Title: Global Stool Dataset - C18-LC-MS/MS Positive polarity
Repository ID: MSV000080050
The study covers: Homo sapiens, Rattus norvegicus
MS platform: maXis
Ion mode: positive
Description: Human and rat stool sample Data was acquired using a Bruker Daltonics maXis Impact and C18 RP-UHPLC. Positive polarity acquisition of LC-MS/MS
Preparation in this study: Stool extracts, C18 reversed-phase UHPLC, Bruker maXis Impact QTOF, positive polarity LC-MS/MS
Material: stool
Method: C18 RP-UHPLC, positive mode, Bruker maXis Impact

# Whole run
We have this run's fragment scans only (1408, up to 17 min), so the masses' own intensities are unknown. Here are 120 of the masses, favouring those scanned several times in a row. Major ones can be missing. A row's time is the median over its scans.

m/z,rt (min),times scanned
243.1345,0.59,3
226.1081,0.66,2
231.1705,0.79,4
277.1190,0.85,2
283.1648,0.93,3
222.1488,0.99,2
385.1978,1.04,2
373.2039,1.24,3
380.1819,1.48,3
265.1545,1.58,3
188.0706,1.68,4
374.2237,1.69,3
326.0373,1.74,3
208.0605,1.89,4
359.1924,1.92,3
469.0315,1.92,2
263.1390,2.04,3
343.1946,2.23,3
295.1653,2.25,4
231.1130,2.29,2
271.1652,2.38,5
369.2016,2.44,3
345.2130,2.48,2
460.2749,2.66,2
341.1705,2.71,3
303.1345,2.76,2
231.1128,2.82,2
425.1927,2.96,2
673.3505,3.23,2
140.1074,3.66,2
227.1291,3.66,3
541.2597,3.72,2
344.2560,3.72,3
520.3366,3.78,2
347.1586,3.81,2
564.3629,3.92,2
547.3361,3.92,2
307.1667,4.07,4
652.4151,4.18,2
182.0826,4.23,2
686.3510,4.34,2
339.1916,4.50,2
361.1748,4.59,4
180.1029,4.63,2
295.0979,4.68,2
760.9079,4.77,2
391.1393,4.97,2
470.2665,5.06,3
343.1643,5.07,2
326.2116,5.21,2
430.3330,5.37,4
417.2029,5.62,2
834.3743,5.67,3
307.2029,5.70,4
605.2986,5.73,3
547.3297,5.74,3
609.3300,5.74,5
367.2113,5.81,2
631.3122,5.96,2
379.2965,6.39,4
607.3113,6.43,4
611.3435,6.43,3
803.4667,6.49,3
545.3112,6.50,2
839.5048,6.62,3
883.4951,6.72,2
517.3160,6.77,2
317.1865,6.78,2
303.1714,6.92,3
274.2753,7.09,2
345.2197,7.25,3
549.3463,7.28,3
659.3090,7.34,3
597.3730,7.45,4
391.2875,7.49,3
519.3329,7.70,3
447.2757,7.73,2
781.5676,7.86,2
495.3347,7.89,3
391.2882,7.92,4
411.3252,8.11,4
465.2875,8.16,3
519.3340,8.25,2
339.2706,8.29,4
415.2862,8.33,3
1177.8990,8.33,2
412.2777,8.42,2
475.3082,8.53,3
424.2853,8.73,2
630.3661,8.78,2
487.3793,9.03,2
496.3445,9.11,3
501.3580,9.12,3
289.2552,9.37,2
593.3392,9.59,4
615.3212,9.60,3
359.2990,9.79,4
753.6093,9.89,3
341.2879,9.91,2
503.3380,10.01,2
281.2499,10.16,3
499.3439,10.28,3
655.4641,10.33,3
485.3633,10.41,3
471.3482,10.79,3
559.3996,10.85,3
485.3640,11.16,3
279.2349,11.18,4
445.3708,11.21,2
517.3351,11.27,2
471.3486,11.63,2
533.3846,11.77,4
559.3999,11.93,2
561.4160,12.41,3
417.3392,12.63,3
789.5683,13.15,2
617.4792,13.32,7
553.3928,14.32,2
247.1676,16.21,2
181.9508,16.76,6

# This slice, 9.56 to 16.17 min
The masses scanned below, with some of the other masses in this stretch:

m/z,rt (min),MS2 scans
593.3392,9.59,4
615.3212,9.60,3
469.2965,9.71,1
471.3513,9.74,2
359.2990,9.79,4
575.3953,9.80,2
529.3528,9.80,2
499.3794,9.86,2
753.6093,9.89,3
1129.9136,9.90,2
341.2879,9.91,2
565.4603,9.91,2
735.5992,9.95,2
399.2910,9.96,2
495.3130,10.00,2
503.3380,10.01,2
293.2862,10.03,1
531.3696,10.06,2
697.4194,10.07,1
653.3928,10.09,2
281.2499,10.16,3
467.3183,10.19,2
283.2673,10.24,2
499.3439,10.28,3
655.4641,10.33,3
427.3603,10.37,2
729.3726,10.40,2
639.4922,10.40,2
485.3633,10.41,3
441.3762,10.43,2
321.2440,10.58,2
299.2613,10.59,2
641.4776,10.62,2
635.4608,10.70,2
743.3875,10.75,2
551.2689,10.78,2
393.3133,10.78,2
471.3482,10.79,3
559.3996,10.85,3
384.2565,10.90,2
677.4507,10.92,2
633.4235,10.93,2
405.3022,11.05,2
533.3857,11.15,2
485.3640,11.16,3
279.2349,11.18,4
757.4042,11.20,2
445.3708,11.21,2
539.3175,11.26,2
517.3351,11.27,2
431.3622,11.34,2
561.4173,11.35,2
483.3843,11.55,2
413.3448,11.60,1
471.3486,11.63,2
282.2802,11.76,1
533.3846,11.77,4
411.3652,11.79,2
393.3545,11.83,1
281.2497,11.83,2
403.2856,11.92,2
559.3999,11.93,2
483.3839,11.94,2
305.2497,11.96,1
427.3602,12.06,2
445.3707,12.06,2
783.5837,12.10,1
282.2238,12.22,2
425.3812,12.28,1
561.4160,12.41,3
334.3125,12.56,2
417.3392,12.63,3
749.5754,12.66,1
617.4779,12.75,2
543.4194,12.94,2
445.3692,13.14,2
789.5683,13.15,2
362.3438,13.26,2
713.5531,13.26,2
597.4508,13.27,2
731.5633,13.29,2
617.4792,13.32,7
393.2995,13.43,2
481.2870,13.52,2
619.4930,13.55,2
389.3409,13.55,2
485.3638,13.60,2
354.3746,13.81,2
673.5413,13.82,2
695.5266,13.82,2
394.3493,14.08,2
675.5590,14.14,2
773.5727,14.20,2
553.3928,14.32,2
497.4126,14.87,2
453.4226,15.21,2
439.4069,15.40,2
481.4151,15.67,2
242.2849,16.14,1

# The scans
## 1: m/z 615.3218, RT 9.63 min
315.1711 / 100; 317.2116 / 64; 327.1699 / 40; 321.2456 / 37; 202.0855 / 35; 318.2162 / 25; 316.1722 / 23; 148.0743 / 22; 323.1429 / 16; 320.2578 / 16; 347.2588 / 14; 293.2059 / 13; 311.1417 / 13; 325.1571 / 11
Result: Ion C33H44N4NaO6+, likely [M+Na]+ of C33H44N4O6; structure open. Another ion of the same compound would help confirm this. (p = 0.75)

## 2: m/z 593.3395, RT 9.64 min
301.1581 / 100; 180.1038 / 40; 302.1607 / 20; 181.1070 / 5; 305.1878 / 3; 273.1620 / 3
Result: Appears at about the same time as scan 1, and together they fit one molecule, C33H44N4O6, as [M+Na]+ there and [M+H]+ here. The ion is then C33H45N4O6+.

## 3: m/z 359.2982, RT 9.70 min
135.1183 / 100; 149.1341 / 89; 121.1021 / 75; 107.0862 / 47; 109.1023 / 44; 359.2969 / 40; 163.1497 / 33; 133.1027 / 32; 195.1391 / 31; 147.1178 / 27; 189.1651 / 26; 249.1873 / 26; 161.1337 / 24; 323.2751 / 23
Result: [M+H-H2O]+ of C24H40O3; best candidate, uncertain: Lithocholic acid, CC(CCC(=O)O)C1CCC2C3CCC4CC(O)CCC4(C)C3CCC12C. (p = 0.59). Likely class: Steroids and steroid derivatives.
Possible structures for C24H40O3 [M+H-H2O]+ (probability):
Lithocholic acid, CC(CCC(=O)O)C1CCC2C3CCC4CC(O)CCC4(C)C3CCC12C 59%
CC(CCC(=O)O)C1CCC2C3CCC4CCCC(O)C4(C)C3CCC12C 4%
7alpha-Hydroxy-5beta-cholan-24-oic Acid, CC(CCC(=O)O)C1CCC2C3C(O)CC4CCCCC4(C)C3CCC12C 3%
none of these 34%
Peak formulas, by exact mass:
107.0862 = C8H11+
109.1023 = C8H13+
121.1021 = C9H13+
133.1027 = C10H13+
135.1183 = C10H15+
147.1178 = C11H15+
149.1341 = C11H17+
161.1337 = C12H17+ (loss of C12H22O2)
163.1497 = C12H19+ (loss of C12H20O2)
189.1651 = C14H21+ (loss of C10H18O2)
195.1391 = C12H19O2+ (loss of C12H20)
249.1873 = C16H25O2+ (loss of C8H14)
323.2751 = C24H35+ (loss of 2 H2O)
359.2969 = precursor

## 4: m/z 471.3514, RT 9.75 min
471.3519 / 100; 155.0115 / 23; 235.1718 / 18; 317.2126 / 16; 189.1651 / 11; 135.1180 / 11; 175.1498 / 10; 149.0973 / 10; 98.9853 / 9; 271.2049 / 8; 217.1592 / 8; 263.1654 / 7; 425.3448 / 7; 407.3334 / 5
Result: [M+H]+ of C30H46O4; best candidate, uncertain: enoxolone, CC1(C(=O)O)CCC2(C)CCC3(C)C(=CC(=O)C4C5(C)CCC(O)C(C)(C)C5CCC43C)C2C1. (p = 0.63). Likely class: Prenol lipids.
Possible structures for C30H46O4 [M+H]+ (probability):
enoxolone, CC1(C(=O)O)CCC2(C)CCC3(C)C(=CC(=O)C4C5(C)CCC(O)C(C)(C)C5CCC43C)C2C1 63%
Obtusilin, CC1CCC2(C(=O)O)CCC3(C)C(=CC(=O)C4C5(C)CCC(O)C(C)(C)C5CCC43C)C2C1C 7%
CC1(OC=O)CCC2(C)CCC3(C)C(=CC(=O)C4C5(C)CCC(O)C(C)(C)C5CCC43C)C2C1 5%
CC1(C)CCC2(C(=O)O)CCC3(C)C(=CC(=O)C4C5(C)CCC(O)C(C)(C)C5CCC43C)C2C1 5%
none of these 20%
Peak formulas, by exact mass:
135.1180 = C10H15+
149.0973 = C10H13O+
175.1498 = C13H19+
189.1651 = C14H21+
217.1592 = C15H21O+
235.1718 = C15H23O2+
263.1654 = C16H23O3+
271.2049 = C19H27O+
317.2126 = C20H29O3+ (loss of C10H18O)
407.3334 = C29H43O+ (loss of CH2O2 + H2O)
425.3448 = C29H45O2+ (loss of CH2O2)
471.3519 = precursor

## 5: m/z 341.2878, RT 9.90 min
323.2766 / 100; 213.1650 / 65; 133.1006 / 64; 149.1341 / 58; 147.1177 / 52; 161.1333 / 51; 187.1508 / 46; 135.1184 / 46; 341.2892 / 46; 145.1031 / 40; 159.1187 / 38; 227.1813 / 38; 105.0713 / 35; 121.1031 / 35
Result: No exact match. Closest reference: a known compound, CC(CCCO)C1CCC2C3C(O)CC4CC(O)CCC4(C)C3CC(O)C12C ([M+H-2H2O]+ 359.2945), shifted by -18.0106 (-H2O). Ion formula C24H37O+. The scaffold is a hypothesis.
Peak formulas, by exact mass:
105.0713 = C8H9+
121.1031 = C9H13+
133.1006 = C10H13+
135.1184 = C10H15+
145.1031 = C11H13+ (loss of C13H24O)
147.1177 = C11H15+ (loss of C13H22O)
149.1341 = C11H17+ (loss of C13H20O)
159.1187 = C12H15+ (loss of C12H22O)
161.1333 = C12H17+ (loss of C12H20O)
187.1508 = C14H19+ (loss of C10H18O)
213.1650 = C16H21+ (loss of C8H16O)
227.1813 = C17H23+ (loss of C7H14O)
323.2766 = C24H35+ (loss of H2O)
341.2892 = precursor

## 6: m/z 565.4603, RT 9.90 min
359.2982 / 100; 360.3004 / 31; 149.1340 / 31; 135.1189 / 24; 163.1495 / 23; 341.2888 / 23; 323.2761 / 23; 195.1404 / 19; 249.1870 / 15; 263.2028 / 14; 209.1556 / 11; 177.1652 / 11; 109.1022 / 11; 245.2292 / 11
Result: Tentative formulas, best first: C38H61O3+ 0.14. By mass alone: 149.1340 C11H17+, 135.1189 C10H15+.

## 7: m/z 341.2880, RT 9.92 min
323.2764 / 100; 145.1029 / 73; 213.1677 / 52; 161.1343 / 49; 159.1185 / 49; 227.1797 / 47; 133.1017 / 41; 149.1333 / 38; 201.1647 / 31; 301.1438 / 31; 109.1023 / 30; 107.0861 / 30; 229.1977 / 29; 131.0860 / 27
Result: The ion is C24H37O+. A better scan would help confirm this. (p = 0.93).
Peak formulas, by exact mass:
107.0861 = C8H11+
109.1023 = C8H13+
131.0860 = C10H11+
133.1017 = C10H13+
145.1029 = C11H13+ (loss of C13H24O)
149.1333 = C11H17+ (loss of C13H20O)
159.1185 = C12H15+ (loss of C12H22O)
161.1343 = C12H17+ (loss of C12H20O)
201.1647 = C15H21+ (loss of C9H16O)
227.1797 = C17H23+ (loss of C7H14O)
229.1977 = C17H25+ (loss of C7H12O)
323.2764 = C24H35+ (loss of H2O)

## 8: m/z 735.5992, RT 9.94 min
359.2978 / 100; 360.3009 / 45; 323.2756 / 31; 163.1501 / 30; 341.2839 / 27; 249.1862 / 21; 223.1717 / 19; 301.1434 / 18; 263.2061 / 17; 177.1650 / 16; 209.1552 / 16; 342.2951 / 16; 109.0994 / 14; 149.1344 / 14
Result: [M+H]+ of C48H78O5; a weak lead is CC(CCC(=O)OC1CCC2(C)C(CCC3C2CCC2(C)C(C(C)CCC(=O)O)CCC32)C1)C1CCC2C3CCC4CC(O)CCC4(C)C3CCC12C or something close to it. (p = 0.51).
Possible structures for C48H78O5 [M+H]+ (probability):
CC(CCC(=O)OC1CCC2(C)C(CCC3C2CCC2(C)C(C(C)CCC(=O)O)CCC32)C1)C1CCC2C3CCC4CC(O)CCC4(C)C3CCC12C 25%
CC(CCC(=O)OC(=O)CCC(C)C1CCC2C3CCC4CC(O)CCC4(C)C3CCC12C)C1CCC2C3CCC4CC(O)CCC4(C)C3CCC12C 4%
none of these 71%
Peak formulas, by exact mass:
149.1344 = C11H17+
163.1501 = C12H19+
177.1650 = C13H21+
209.1552 = C13H21O2+
223.1717 = C14H23O2+
249.1862 = C16H25O2+
301.1434 = C18H21O4+
323.2756 = C24H35+
341.2839 = C24H37O+
359.2978 = C24H39O2+

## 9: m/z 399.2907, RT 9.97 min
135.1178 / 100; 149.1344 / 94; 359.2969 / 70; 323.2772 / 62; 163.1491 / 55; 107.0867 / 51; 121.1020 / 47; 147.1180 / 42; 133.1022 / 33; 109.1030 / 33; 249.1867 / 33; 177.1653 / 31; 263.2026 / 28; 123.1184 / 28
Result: [M+Na]+ of Lithocholic acid (C24H40O3); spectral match. CC(CCC(=O)O)C1CCC2C3CCC4CC(O)CCC4(C)C3CCC12C. Class: Steroids and steroid derivatives.
Peak formulas, by exact mass:
107.0867 = C8H11+
109.1030 = C8H13+
121.1020 = C9H13+
123.1184 = C9H15+
133.1022 = C10H13+
135.1178 = C10H15+
147.1180 = C11H15+
149.1344 = C11H17+
163.1491 = C12H19+
177.1653 = C13H21+
323.2772 = C24H35+

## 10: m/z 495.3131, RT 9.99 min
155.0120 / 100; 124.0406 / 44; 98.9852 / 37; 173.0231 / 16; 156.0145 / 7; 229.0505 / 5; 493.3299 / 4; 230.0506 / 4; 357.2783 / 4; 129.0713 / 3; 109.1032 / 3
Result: A weak lead: LPG O-18:2, C24H47O8P, [M+H]+. (p = 0.56).
Peak formulas, by exact mass:
98.9852 = H4O4P+

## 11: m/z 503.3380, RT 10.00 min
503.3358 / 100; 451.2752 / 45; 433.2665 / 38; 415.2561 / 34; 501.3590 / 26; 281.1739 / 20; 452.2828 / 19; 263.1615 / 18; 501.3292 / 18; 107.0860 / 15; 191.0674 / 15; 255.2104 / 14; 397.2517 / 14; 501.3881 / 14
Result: Tentative formulas, best first: C25H47N2O8+ 0.18.

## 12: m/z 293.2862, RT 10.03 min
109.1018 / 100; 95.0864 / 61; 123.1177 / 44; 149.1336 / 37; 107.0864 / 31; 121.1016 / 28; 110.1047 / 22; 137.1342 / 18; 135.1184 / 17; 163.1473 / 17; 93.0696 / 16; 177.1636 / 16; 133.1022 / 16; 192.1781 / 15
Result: Best ion formula, uncertain: C20H37O+. (p = 0.89).
Peak formulas, by exact mass:
93.0696 = C7H9+
95.0864 = C7H11+ (loss of C13H26O)
107.0864 = C8H11+ (loss of C12H26O)
109.1018 = C8H13+ (loss of C12H24O)
121.1016 = C9H13+ (loss of C11H24O)
123.1177 = C9H15+ (loss of C11H22O)
133.1022 = C10H13+
135.1184 = C10H15+ (loss of C10H22O)
137.1342 = C10H17+ (loss of C10H20O)
149.1336 = C11H17+ (loss of C9H20O)
163.1473 = C12H19+ (loss of C8H18O)
177.1636 = C13H21+ (loss of C7H16O)

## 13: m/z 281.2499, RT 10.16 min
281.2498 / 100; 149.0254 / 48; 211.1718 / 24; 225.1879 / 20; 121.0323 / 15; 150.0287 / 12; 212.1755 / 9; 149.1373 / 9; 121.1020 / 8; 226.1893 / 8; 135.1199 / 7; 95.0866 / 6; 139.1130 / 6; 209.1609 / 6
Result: Best ion formula, uncertain: C18H33O2+.

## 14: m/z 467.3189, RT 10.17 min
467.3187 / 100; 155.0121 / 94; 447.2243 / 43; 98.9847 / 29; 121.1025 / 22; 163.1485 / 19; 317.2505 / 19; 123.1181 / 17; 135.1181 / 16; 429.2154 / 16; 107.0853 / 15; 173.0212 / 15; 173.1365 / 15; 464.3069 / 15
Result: By mass alone: 135.1181 C10H15+, 123.1181 C9H15+, 121.1025 C9H13+.

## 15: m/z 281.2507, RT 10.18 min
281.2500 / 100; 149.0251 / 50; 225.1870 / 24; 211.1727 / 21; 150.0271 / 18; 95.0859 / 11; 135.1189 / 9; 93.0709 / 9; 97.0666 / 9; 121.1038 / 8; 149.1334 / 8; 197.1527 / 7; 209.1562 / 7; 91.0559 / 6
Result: Precursor loses C4H8 to 225.1870. By mass alone: 135.1189 C10H15+, 121.1038 C9H13+.

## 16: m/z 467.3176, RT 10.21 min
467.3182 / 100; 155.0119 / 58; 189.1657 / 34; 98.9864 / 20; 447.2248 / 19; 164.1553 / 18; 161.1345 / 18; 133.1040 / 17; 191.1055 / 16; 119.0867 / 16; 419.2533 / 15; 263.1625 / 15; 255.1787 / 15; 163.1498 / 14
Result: By mass alone: 163.1498 C12H19+.

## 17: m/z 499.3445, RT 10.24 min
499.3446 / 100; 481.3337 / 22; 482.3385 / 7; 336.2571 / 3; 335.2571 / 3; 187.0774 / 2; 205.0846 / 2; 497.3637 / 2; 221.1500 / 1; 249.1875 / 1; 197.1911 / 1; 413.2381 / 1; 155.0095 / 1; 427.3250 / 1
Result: Ion C29H48NaO5+, likely [M+Na]+ of C29H48O5; structure open. A better scan would help confirm this. (p = 0.77).
Possible structures for C29H48O5 [M+Na]+ (probability):
CC1=C(C)C(=O)C(CCC(C)(O)CCCC(C)CCCC(C)CCCC(C)C(=O)O)=C(C)C1=O 15%
Cc1c(C)c2c(c(C)c1O)CCC(C)(CCCC(C)CCCC(C)(O)CCCC(C)C(=O)O)O2 (in silico) 10%
none of these 75%
Peak formulas, by exact mass:
187.0774 = C12H11O2+
197.1911 = C13H25O+
205.0846 = C10H14NaO3+
221.1500 = C12H22NaO2+
249.1875 = C16H25O2+
481.3337 = C29H46NaO4+ (loss of H2O)
499.3446 = precursor

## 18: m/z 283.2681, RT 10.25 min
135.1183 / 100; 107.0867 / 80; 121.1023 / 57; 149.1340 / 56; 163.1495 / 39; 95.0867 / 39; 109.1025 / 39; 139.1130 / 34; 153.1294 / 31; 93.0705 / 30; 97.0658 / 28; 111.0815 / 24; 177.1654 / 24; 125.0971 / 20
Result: Tentative formulas, best first: C18H35O2+ 0.66. The first would be C18H34O2 as [M+H]+. If C18H35O2+: assigned ions: 153.1294 C10H17O+, 149.1340 C11H17+, 139.1130 C9H15O+, 135.1183 C10H15+, 125.0971 C8H13O+, 121.1023 C9H13+, 111.0815 C7H11O+, 109.1025 C8H13+, 107.0867 C8H11+, 97.0658 C6H9O+, 95.0867 C7H11+, 93.0705 C7H9+.

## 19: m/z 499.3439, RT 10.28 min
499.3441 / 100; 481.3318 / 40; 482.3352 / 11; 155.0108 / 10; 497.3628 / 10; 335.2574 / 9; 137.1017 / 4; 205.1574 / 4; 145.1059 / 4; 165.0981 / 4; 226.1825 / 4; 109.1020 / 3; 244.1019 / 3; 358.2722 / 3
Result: Ion C29H48NaO5+, likely [M+Na]+ of C29H48O5; structure open. (p = 0.84). Likely class: Prenol lipids. A better scan would help confirm this.
Possible structures for C29H48O5 [M+Na]+ (probability):
CC1=C(C)C(=O)C(CCC(C)(O)CCCC(C)CCCC(C)CCCC(C)C(=O)O)=C(C)C1=O 17%
Cc1c(C)c2c(c(C)c1O)CCC(C)(CCCC(C)CCCC(C)(O)CCCC(C)C(=O)O)O2 (in silico) 12%
none of these 71%
Peak formulas, by exact mass:
109.1020 = C8H13+
205.1574 = C12H22NaO+
481.3318 = C29H46NaO4+ (loss of H2O)
499.3441 = precursor

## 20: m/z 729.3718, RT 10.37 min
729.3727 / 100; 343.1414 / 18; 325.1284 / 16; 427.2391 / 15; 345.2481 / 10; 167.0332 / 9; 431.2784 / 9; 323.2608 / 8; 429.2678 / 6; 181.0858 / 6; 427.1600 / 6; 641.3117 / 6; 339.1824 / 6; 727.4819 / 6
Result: No annotation.

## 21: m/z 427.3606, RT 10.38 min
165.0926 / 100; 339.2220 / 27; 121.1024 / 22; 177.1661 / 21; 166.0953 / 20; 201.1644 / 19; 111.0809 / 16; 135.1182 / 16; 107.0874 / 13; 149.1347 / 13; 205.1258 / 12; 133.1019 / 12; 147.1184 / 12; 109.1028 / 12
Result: Best ion formula, uncertain: C29H47O2+. (p = 0.80).
Peak formulas, by exact mass:
107.0874 = C8H11+
109.1028 = C8H13+
111.0809 = C7H11O+
121.1024 = C9H13+
133.1019 = C10H13+
135.1182 = C10H15+
147.1184 = C11H15+
149.1347 = C11H17+
165.0926 = C10H13O2+
177.1661 = C13H21+
201.1644 = C15H21+
205.1258 = C13H17O2+

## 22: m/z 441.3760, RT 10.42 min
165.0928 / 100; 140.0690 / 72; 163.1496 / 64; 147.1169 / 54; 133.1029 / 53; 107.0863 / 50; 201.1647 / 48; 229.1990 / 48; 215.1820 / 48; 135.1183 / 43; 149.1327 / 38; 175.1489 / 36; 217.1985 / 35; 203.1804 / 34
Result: The ion is C30H49O2+. (p = 0.98). Likely class: Prenol lipids.
Peak formulas, by exact mass:
107.0863 = C8H11+
133.1029 = C10H13+
135.1183 = C10H15+
147.1169 = C11H15+
149.1327 = C11H17+
163.1496 = C12H19+
165.0928 = C10H13O2+
175.1489 = C13H19+
201.1647 = C15H21+
203.1804 = C15H23+
215.1820 = C16H23+
217.1985 = C16H25+
229.1990 = C17H25+

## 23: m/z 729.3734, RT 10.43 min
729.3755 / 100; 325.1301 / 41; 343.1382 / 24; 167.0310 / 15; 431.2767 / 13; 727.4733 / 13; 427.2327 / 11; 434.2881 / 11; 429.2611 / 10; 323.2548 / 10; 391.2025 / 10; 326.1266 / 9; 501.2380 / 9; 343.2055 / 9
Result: Unknown.

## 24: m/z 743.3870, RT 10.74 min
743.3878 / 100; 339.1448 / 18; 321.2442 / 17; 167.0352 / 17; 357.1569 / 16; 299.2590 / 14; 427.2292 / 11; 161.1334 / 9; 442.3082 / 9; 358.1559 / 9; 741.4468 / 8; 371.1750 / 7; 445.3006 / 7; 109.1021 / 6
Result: Not annotated.

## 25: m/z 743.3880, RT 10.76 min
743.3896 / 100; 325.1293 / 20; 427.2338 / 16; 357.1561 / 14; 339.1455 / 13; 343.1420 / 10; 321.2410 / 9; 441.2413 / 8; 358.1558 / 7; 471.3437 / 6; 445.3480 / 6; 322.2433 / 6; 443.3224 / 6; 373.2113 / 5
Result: No confident match or formula.

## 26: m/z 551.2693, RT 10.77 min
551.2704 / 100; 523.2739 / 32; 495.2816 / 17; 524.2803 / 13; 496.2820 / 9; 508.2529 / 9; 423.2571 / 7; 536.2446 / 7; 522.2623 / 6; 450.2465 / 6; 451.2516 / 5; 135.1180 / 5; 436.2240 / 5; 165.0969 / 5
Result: Precursor loses CO to 523.2739.

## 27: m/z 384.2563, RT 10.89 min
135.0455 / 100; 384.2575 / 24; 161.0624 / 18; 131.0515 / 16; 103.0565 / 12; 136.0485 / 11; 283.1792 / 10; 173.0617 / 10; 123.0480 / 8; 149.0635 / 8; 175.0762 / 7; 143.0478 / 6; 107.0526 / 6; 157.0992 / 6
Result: Level 3: C24H33NO3 | [M+H]+ | guineensine or isomer | CC(C)CNC(=O)C=CC=CCCCCCCC=Cc1ccc2c(c1)OCO2 Branching and double-bond position are not determined by this spectrum. Belongs to Benzodioxoles.
Peak formulas, by exact mass:
103.0565 = C8H7+
131.0515 = C9H7O+
135.0455 = C8H7O2+
161.0624 = C10H9O2+
173.0617 = C11H9O2+
175.0762 = C11H11O2+
384.2575 = precursor

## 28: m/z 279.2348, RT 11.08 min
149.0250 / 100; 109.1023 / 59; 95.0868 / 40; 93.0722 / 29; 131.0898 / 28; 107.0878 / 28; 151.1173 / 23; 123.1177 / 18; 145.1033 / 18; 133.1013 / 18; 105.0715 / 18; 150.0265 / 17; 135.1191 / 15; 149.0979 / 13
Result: Best ion formula, uncertain: C18H31O2+.

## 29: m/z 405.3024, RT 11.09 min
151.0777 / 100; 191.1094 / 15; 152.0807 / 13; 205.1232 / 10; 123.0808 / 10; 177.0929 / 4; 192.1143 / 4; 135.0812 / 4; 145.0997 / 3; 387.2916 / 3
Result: [M+H]+ of C25H40O4; a weak lead is 11'-Carboxy-gamma-chromanol, Cc1c(O)cc2c(c1C)OC(C)(CCCC(C)CCCC(C)CCC(=O)O)CC2 or something close to it. (p = 0.68).
Peak formulas, by exact mass:
123.0808 = C8H11O+
151.0777 = C9H11O2+
177.0929 = C11H13O2+
191.1094 = C12H15O2+
205.1232 = C13H17O2+

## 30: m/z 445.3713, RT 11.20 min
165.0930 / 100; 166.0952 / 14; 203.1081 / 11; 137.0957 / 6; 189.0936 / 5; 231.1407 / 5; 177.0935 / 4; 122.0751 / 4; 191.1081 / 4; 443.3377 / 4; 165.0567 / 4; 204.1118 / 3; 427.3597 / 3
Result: The ion is C29H49O3+. (p = 0.97). Likely class: Prenol lipids. A better scan would help confirm this.
Possible structures for C29H48O3 [M+H]+ (probability):
Cc1c(C)c2c(c(C)c1O)CC(=O)C(C)(CCCC(C)CCCC(C)CCCC(C)C)O2 19%
Cc1c(C)c2c(c(C)c1O)CCC(C=O)(CCCC(C)CCCC(C)CCCC(C)C)O2 (in silico) 3%
none of these 78%
Peak formulas, by exact mass:
137.0957 = C9H13O+
165.0930 = C10H13O2+
177.0935 = C11H13O2+
189.0936 = C12H13O2+
203.1081 = C13H15O2+
231.1407 = C15H19O2+

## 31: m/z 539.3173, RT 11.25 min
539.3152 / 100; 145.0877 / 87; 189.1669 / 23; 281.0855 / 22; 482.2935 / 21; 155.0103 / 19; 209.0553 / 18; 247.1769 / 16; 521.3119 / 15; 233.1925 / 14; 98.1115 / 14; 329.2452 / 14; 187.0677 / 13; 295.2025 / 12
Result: Tentative formulas, best first: C28H47N2O6S+ 0.11.

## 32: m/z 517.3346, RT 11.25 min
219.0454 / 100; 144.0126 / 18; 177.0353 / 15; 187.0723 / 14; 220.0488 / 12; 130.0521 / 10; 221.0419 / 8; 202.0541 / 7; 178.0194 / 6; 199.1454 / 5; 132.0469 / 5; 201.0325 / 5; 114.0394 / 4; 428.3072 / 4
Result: Tentative formulas, best first: C26H49N2O6S+ 0.32.

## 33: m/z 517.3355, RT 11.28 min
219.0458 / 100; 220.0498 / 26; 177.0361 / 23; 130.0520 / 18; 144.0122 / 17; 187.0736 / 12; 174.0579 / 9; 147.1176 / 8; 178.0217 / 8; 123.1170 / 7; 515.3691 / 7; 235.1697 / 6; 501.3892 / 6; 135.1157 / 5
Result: Tentative formulas, best first: C26H49N2O6S+ 0.22.

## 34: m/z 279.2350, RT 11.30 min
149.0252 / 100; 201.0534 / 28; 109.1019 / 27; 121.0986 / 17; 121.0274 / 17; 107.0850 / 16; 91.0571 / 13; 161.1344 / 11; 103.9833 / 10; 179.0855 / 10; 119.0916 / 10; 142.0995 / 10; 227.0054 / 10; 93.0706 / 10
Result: Best ion formula, uncertain: C18H31O2+. A better scan would help confirm this. Some main peaks are unassigned, so the spectrum may be mixed.

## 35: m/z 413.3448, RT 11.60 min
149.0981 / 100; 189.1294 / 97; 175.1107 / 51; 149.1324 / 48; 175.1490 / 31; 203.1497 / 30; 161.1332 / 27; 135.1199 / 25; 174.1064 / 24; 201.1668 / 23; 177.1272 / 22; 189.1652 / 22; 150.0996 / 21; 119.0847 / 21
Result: Best ion formula, uncertain: C28H45O2+. (p = 0.76).
Peak formulas, by exact mass:
119.0847 = C9H11+
149.0981 = C10H13O+
149.1324 = C11H17+
161.1332 = C12H17+
175.1107 = C12H15O+
175.1490 = C13H19+
177.1272 = C12H17O+
189.1294 = C13H17O+
189.1652 = C14H21+
201.1668 = C15H21+

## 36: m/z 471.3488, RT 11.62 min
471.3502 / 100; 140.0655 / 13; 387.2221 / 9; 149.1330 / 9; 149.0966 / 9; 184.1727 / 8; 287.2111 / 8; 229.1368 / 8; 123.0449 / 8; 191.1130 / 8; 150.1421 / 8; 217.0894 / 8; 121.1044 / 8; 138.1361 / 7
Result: Best ion formula, uncertain: C30H47O4+. This spectrum alone may not be enough to confirm it.

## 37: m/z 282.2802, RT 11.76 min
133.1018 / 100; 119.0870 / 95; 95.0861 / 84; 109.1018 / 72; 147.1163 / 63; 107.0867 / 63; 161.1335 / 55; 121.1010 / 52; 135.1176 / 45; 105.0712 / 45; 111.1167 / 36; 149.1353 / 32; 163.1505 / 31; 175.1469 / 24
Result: The ion is C18H36NO+. (p = 0.95).
Peak formulas, by exact mass:
95.0861 = C7H11+ (loss of C11H25NO)
105.0712 = C8H9+
107.0867 = C8H11+
109.1018 = C8H13+ (loss of C10H23NO)
111.1167 = C8H15+ (loss of C10H21NO)
119.0870 = C9H11+
121.1010 = C9H13+
133.1018 = C10H13+
135.1176 = C10H15+
147.1163 = C11H15+
149.1353 = C11H17+

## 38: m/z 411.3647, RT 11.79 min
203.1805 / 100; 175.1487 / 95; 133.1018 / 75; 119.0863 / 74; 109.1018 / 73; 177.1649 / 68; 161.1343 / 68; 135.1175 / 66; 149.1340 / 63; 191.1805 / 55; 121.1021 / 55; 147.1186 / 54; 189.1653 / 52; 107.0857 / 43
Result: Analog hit: Soyaspongenol C | CC1(C)C=CC2(C)CCC3(C)C(=CCC4C5(C)CCC(O)C(C)(CO)C5CCC43C)C2C1 | [M+H]+ | delta -30.0106 | -CH2O. So [M+H]+ of C29H46O. Treat the relationship as a lead only.
Peak formulas, by exact mass:
107.0857 = C8H11+
109.1018 = C8H13+
119.0863 = C9H11+
121.1021 = C9H13+
133.1018 = C10H13+
135.1175 = C10H15+
147.1186 = C11H15+
149.1340 = C11H17+
161.1343 = C12H17+
175.1487 = C13H19+
177.1649 = C13H21+
189.1653 = C14H21+
191.1805 = C14H23+
203.1805 = C15H23+

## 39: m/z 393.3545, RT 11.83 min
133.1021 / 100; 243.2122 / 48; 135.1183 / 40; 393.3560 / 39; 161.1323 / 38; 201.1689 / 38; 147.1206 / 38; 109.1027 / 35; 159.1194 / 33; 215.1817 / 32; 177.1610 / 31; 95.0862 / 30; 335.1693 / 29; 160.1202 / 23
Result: Elutes with scan 38, and together they fit one molecule, C29H46O, as [M+H]+ there and [M+H-H2O]+ here. Going by this scan only: Tentative formulas, best first: C29H45+ 0.63. If C29H45+: peaks explained: 243.2122 C18H27+, 215.1817 C16H23+, 161.1323 C12H17+, 159.1194 C12H15+, 135.1183 C10H15+, 133.1021 C10H13+, 109.1027 C8H13+, 95.0862 C7H11+.

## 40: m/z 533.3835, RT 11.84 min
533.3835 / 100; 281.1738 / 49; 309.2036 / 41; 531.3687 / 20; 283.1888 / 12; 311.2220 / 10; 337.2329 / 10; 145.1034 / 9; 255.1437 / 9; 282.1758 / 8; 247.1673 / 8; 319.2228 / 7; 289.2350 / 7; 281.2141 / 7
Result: Tentative formulas, best first: C27H53N2O8+ 0.24.

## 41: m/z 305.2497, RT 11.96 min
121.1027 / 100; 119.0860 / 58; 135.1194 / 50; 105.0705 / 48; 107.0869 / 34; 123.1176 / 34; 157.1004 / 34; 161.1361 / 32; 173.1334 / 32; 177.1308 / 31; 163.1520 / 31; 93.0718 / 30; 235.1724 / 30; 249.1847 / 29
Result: The ion is C20H33O2+. (p = 0.99).
Peak formulas, by exact mass:
93.0718 = C7H9+
105.0705 = C8H9+
107.0869 = C8H11+ (loss of C12H22O2)
119.0860 = C9H11+ (loss of C11H22O2)
121.1027 = C9H13+ (loss of C11H20O2)
123.1176 = C9H15+ (loss of C11H18O2)
135.1194 = C10H15+ (loss of C10H18O2)
157.1004 = C12H13+
173.1334 = C13H17+ (loss of C7H16O2)
235.1724 = C15H23O2+ (loss of C5H10)
249.1847 = C16H25O2+ (loss of C4H8)

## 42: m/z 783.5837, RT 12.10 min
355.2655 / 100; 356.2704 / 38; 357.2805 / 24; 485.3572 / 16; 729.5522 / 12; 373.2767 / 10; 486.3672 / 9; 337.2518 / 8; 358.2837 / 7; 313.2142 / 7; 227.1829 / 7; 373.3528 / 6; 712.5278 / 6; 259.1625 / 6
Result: Best ion formula, uncertain: C48H79O8+. (p = 0.57).
Possible structures for C48H78O8 [M+H]+ (probability):
CC(CCC(=O)OC1CCC2(C)C(C1)CC(O)C1C2CC(O)C2(C)C(C(C)CCC(=O)O)CCC12)C1CCC2C3CCC4CC(O)CCC4(C)C3CC(O)C12C 32%
CC(CCC(=O)O)C1CCC2C3C(O)CC4CC(OC(=O)CCC(C)C5CCC6C7C(O)CC8CC(O)CCC8(C)C7CC(O)C56C)CCC4(C)C3CCC12C 5%
CC(CCC(=O)OC1CCC2(C)C(C1)CC(O)C1C2CC(O)C2(C)C(C(C)CCC(=O)O)CCC12)C1CCC2C3C(O)CC4CC(O)CCC4(C)C3CCC12C 4%
none of these 59%
Peak formulas, by exact mass:
227.1829 = C17H23+
337.2518 = C24H33O+
355.2655 = C24H35O2+
357.2805 = C24H37O2+
373.2767 = C24H37O3+
373.3528 = C26H45O+
729.5522 = C48H73O5+ (loss of 3 H2O)

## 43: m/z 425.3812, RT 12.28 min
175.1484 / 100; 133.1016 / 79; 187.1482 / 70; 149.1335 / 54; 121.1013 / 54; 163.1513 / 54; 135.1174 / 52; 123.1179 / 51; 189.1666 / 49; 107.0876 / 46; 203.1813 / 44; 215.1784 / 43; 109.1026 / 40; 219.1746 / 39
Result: The ion is C30H49O+. (p = 1.00).
Peak formulas, by exact mass:
107.0876 = C8H11+
109.1026 = C8H13+
121.1013 = C9H13+
123.1179 = C9H15+
133.1016 = C10H13+
135.1174 = C10H15+
149.1335 = C11H17+
175.1484 = C13H19+
187.1482 = C14H19+
189.1666 = C14H21+
203.1813 = C15H23+
215.1784 = C16H23+
219.1746 = C15H23O+

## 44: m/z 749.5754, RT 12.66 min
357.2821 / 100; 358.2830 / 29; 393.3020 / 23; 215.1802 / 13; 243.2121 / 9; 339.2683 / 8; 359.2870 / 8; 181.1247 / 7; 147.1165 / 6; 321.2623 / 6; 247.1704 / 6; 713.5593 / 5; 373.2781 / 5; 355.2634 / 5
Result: Best ion formula, uncertain: C48H77O6+. A better scan would help confirm this. (p = 0.57).
Peak formulas, by exact mass:
147.1165 = C11H15+
181.1247 = C11H17O2+
215.1802 = C16H23+
243.2121 = C18H27+
247.1704 = C16H23O2+
339.2683 = C24H35O+
355.2634 = C24H35O2+
357.2821 = C24H37O2+
373.2781 = C24H37O3+
393.3020 = C24H41O4+
713.5593 = C48H73O4+ (loss of 2 H2O)

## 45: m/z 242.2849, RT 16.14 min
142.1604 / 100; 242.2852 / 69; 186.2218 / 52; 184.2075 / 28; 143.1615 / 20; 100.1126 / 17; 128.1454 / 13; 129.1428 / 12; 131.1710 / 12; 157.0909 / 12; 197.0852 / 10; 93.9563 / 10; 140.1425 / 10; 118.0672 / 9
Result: The ion is C16H36N+. (p = 0.99). Likely class: Organonitrogen compounds.
Peak formulas, by exact mass:
100.1126 = C6H14N+ (loss of C10H22)
128.1454 = C8H18N+ (loss of C8H18)
142.1604 = C9H20N+ (loss of C7H16)
184.2075 = C12H26N+ (loss of C4H10)
186.2218 = C12H28N+ (loss of C4H8)
242.2852 = precursor

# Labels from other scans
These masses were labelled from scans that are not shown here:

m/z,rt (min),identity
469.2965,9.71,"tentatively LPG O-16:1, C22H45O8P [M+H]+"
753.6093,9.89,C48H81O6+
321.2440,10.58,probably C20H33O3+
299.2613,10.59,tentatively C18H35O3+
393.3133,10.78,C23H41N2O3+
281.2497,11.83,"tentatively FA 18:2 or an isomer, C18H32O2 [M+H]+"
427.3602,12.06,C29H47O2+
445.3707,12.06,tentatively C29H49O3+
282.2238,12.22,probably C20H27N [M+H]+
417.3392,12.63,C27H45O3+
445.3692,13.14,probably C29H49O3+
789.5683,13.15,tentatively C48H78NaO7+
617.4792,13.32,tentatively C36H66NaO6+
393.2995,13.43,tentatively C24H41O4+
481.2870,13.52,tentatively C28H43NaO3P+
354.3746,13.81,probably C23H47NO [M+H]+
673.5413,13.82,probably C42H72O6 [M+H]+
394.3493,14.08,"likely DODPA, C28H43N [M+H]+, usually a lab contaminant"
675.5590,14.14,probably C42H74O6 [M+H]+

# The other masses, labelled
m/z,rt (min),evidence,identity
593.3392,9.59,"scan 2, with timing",probably [M+H]+ of the molecule that gives 615.3212 (C33H44N4O6)
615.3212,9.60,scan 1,probably C33H44N4O6 [M+Na]+
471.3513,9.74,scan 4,"tentatively enoxolone, C30H46O4 [M+H]+"
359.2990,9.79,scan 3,"tentatively Lithocholic acid, C24H40O3 [M+H-H2O]+"
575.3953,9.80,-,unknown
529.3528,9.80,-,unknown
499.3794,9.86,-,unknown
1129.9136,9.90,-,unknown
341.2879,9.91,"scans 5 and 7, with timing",probably [M+H-2H2O]+ of the molecule that gives 399.2910 (putatively Lithocholic acid)
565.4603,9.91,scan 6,unknown
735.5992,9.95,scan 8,"tentatively CC(CCC(=O)OC1CCC2(C)C(CCC3C2CCC2(C)C(C(C)CCC(=O)O)CCC32)C1)C1CCC2C3CCC4CC(O)CCC4(C)C3CCC12C or an isomer, C48H78O5 [M+H]+"
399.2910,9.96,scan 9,"putatively Lithocholic acid, C24H40O3 [M+Na]+"
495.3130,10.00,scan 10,"tentatively LPG O-18:2, C24H47O8P [M+H]+"
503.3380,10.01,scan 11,unknown
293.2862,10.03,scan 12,tentatively C20H37O+
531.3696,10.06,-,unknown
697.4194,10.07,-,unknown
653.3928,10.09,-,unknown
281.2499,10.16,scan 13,tentatively C18H33O2+
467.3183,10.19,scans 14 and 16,unknown
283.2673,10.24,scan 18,unknown
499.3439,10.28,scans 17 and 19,probably C29H48O5 [M+Na]+
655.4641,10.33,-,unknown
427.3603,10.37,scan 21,tentatively C29H47O2+
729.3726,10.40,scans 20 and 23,unknown
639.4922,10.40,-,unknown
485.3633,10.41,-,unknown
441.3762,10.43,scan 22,C30H49O2+
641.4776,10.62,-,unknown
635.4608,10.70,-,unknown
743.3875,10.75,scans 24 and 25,unknown
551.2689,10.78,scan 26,unknown
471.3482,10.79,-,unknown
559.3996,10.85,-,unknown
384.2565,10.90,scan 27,"tentatively guineensine or an isomer, C24H33NO3 [M+H]+"
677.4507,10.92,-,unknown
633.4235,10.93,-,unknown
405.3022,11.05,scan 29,"tentatively 11'-Carboxy-gamma-chromanol or an isomer, C25H40O4 [M+H]+"
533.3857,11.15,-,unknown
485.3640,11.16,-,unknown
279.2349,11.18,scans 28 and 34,tentatively C18H31O2+
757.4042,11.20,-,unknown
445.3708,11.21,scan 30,probably C29H49O3+
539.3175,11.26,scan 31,unknown
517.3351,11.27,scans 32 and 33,unknown
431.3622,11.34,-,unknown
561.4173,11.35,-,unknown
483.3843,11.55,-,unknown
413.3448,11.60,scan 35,tentatively C28H45O2+
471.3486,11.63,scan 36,tentatively C30H47O4+
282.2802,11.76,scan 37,C18H36NO+
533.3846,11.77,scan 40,unknown
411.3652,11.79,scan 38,probably C29H46O [M+H]+
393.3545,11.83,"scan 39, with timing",probably [M+H-H2O]+ of the molecule that gives 411.3652 (C29H46O)
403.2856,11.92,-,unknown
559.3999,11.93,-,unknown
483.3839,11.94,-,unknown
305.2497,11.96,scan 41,C20H33O2+
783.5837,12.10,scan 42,tentatively C48H79O8+
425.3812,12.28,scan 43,C30H49O+
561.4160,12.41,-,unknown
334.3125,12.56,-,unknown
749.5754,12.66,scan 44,tentatively C48H77O6+
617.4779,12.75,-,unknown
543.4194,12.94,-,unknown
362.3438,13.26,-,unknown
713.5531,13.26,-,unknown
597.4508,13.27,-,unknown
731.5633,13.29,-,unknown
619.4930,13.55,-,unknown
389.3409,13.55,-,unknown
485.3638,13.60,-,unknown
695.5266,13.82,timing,probably [M+Na]+ of the molecule that gives 673.5413 (C42H72O6)
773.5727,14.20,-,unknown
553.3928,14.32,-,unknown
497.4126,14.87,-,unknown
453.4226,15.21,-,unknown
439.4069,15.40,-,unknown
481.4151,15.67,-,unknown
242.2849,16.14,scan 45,C16H36N+

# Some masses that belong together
- At 9.60 min, 2 masses probably come from one molecule, C33H44N4O6: 615.3212 [M+Na]+ and 593.3392 [M+H]+.
- At 9.96 min, 2 masses probably come from one molecule, putatively Lithocholic acid (C24H40O3): 399.2910 [M+Na]+ and 341.2879 [M+H-2H2O]+.
- At 11.79 min, 2 masses probably come from one molecule, C29H46O: 411.3652 [M+H]+ and 393.3545 [M+H-H2O]+.
- At 13.82 min, 2 masses probably come from one molecule, C42H72O6: 673.5413 [M+H]+ and 695.5266 [M+Na]+.